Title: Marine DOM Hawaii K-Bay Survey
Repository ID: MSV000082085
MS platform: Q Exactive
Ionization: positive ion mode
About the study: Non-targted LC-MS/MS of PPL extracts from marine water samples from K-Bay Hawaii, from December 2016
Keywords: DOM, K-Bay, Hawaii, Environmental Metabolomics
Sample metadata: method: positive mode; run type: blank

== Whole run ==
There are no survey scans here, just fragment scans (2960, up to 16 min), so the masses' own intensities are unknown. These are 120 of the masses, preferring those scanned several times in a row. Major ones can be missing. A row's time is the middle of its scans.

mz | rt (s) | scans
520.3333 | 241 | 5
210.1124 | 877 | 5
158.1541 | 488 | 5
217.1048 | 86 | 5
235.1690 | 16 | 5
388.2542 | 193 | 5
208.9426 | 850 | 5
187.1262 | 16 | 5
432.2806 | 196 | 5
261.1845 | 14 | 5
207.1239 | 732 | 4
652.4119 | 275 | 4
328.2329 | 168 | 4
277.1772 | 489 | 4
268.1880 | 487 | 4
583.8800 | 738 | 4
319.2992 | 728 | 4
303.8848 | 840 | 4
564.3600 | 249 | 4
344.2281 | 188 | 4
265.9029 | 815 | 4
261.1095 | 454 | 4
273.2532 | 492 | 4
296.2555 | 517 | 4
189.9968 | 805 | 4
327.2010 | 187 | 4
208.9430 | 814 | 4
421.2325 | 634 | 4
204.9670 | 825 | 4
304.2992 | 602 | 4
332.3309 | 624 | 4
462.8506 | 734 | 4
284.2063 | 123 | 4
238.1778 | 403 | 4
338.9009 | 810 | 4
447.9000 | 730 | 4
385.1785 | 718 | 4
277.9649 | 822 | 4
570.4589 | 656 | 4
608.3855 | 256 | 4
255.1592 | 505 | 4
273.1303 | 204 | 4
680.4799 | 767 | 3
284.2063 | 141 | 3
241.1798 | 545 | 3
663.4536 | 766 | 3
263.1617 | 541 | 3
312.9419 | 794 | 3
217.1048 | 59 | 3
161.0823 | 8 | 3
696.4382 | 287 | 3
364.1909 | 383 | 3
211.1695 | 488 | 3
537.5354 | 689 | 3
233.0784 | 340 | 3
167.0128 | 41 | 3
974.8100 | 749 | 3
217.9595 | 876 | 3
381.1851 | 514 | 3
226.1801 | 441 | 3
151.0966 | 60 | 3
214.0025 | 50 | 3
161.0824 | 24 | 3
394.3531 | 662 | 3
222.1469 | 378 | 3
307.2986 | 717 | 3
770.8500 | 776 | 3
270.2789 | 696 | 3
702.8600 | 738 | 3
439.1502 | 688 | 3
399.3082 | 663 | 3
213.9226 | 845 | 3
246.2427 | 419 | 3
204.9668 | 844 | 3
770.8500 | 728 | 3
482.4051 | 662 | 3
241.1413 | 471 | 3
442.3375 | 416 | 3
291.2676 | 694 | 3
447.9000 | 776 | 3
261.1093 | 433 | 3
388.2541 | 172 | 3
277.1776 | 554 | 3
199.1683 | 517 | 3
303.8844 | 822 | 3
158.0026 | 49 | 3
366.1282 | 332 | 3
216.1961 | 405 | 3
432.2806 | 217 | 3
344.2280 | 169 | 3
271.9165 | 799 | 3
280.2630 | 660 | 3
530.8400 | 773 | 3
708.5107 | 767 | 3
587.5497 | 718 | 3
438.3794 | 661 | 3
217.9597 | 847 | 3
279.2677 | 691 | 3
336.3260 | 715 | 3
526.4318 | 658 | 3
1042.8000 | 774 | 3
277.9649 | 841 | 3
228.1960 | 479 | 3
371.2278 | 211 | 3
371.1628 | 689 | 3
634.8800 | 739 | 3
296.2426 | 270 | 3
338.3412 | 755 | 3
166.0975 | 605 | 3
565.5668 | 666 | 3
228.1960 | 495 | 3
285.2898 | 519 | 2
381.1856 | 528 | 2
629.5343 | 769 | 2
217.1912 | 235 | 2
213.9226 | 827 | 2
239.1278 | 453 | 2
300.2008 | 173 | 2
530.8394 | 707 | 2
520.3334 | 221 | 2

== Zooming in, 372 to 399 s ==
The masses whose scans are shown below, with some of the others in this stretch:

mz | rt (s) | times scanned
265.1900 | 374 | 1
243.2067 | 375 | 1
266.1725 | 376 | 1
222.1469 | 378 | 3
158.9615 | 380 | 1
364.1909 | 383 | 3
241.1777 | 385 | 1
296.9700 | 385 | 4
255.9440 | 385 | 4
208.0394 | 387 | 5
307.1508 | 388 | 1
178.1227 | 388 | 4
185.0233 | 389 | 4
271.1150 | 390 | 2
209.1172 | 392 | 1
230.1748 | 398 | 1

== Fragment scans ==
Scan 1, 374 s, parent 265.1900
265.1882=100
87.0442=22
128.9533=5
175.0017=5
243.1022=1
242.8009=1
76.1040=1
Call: Ion C13H26N2NaO2+, likely [M+Na]+ of C13H26N2O2; structure open. This ion alone may not settle the call.
Peak formulas, by exact mass: m/z 87.0442 C4H7O2+ | m/z 265.1882 precursor

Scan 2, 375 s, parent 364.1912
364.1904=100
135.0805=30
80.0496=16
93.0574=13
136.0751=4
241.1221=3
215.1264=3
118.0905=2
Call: Ion C23H26NO3+, likely [M]+ of C23H26NO3; structure open. Class: Benzene and substituted derivatives.
Peak formulas, by exact mass: m/z 80.0496 C5H6N+ | m/z 93.0574 C6H7N+• | m/z 135.0805 C9H11O+ | m/z 136.0751 C8H10NO+ | m/z 241.1221 C16H17O2+ | m/z 364.1904 precursor
Candidates for C23H26NO3 [M]+, with the chance of each: CC(C)(c1ccc(O)cc1)c1ccc(OCC(O)C[n+]2ccccc2)cc1 (in silico): 21% | not listed: 79%

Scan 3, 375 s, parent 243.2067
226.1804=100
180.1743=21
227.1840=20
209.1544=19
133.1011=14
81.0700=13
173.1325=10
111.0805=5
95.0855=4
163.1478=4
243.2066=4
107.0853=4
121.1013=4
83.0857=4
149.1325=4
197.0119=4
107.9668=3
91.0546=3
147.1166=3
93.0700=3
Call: Ion C13H27N2O2+, likely [M+H]+ of C13H26N2O2; structure open. Class: Fatty Acyls.
Peak formulas, by exact mass: m/z 81.0700 C6H9+ | m/z 95.0855 C7H11+ | m/z 107.0853 C8H11+ | m/z 111.0805 C7H11O+ | m/z 121.1013 C9H13+ | m/z 133.1011 C10H13+ | m/z 163.1478 C12H19+ | m/z 180.1743 C12H22N+ (loss of CH5NO2) | m/z 226.1804 C13H24NO2+ (loss of NH3) | m/z 243.2066 precursor
Candidates for C13H26N2O2 [M+H]+, with the chance of each: tridecanediamide, NC(=O)CCCCCCCCCCCC(N)=O: 39% | not listed: 61%

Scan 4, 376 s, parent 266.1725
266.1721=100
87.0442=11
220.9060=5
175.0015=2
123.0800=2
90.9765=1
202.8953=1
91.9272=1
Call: Tentative composition C13H25NNaO3+. This ion alone may not settle the call.
Peak formulas, by exact mass: m/z 87.0442 C4H7O2+ | m/z 123.0800 C8H11O+ | m/z 266.1721 precursor

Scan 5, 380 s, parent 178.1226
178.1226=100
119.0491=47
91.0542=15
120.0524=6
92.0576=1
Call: Composition C11H16NO+; not identified further.
Peak formulas, by exact mass: m/z 91.0542 C7H7+ (loss of C4H9NO) | m/z 119.0491 C8H7O+ (loss of C3H9N) | m/z 178.1226 precursor

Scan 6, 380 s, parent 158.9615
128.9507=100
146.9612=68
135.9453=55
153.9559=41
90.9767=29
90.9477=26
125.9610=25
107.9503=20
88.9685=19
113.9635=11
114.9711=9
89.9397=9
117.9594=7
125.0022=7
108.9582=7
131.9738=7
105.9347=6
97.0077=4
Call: Reads as salt cluster ion.

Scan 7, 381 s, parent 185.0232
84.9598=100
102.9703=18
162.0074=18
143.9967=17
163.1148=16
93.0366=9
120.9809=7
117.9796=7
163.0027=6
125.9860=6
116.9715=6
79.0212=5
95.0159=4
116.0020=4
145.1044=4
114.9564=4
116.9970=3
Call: Likely calcium adduct ion: CaC5H9N2O3+.

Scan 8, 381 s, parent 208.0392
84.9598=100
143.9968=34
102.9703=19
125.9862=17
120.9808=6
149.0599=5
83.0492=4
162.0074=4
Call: Likely calcium adduct ion: CaC7H10N3O2+.

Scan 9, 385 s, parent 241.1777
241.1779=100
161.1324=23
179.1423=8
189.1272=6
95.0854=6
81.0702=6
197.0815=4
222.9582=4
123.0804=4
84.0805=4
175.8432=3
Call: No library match. No confident formula.

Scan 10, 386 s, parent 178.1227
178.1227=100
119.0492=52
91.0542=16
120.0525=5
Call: Composition C11H16NO+; not identified further.
Peak formulas, by exact mass: m/z 91.0542 C7H7+ (loss of C4H9NO) | m/z 119.0492 C8H7O+ (loss of C3H9N) | m/z 178.1227 precursor

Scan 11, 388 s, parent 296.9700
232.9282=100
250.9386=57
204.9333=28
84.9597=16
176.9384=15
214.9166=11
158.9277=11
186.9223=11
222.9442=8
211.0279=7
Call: Reads as inorganic or metal-containing ion.

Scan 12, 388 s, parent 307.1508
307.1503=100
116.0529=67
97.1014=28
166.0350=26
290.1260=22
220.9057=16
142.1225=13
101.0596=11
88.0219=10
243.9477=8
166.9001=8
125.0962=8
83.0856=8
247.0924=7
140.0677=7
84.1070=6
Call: Tentative composition C15H24NaO5+. A better scan would help confirm this.

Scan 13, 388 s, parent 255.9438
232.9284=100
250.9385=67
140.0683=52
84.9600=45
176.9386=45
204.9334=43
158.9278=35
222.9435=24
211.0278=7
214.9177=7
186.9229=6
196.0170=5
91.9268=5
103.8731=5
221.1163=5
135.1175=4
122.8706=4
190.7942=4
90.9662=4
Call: Reads as inorganic or metal-containing ion.

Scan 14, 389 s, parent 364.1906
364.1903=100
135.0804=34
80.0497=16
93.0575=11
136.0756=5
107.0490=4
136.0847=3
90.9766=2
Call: Composition C23H26NO3+; not identified further. Class: Benzene and substituted derivatives.
Peak formulas, by exact mass: m/z 80.0497 C5H6N+ | m/z 93.0575 C6H7N+• | m/z 107.0490 C7H7O+ | m/z 135.0804 C9H11O+ | m/z 136.0756 C8H10NO+ | m/z 364.1903 precursor

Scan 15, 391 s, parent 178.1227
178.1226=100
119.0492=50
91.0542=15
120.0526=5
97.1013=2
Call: Composition C11H16NO+; not identified further.
Peak formulas, by exact mass: m/z 91.0542 C7H7+ (loss of C4H9NO) | m/z 119.0492 C8H7O+ (loss of C3H9N) | m/z 178.1226 precursor
Candidates for C11H16NO [M]+, with the chance of each: trimethyl(phenacyl)azanium, C[N+](C)(C)CC(=O)c1ccccc1: 51% | not listed: 49%

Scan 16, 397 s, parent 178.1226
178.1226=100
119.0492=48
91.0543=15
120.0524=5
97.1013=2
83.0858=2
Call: Composition C11H16NO+; not identified further.
Peak formulas, by exact mass: m/z 91.0543 C7H7+ (loss of C4H9NO) | m/z 97.1013 C7H13+ (loss of C4H3NO) | m/z 119.0492 C8H7O+ (loss of C3H9N) | m/z 178.1226 precursor
Candidates for C11H16NO [M]+, with the chance of each: trimethyl(phenacyl)azanium, C[N+](C)(C)CC(=O)c1ccccc1: 51% | not listed: 49%

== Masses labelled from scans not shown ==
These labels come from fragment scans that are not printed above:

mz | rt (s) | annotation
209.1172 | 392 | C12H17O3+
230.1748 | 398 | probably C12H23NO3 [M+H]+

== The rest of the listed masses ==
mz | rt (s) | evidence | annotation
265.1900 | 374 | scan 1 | probably C13H26N2O2 [M+Na]+
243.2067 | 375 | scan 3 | probably C13H26N2O2 [M+H]+
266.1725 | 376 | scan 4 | tentatively C13H25NNaO3+
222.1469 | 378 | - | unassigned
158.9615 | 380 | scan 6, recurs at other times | probably a salt cluster ion (perhaps background, or a peak's tail)
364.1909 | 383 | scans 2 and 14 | probably C23H26NO3 [M]+
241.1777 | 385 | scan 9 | unassigned
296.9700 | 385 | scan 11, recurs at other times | probably an inorganic or metal-containing ion (perhaps background, or a peak's tail)
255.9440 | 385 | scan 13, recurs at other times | probably an inorganic or metal-containing ion (perhaps background, or a peak's tail)
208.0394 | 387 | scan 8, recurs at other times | probably a calcium adduct ion (perhaps background, or a peak's tail)
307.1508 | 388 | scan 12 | tentatively C15H24NaO5+
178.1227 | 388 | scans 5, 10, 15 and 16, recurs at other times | C11H16NO+ (perhaps background, or a peak's tail)
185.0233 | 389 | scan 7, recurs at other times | probably a calcium adduct ion (perhaps background, or a peak's tail)
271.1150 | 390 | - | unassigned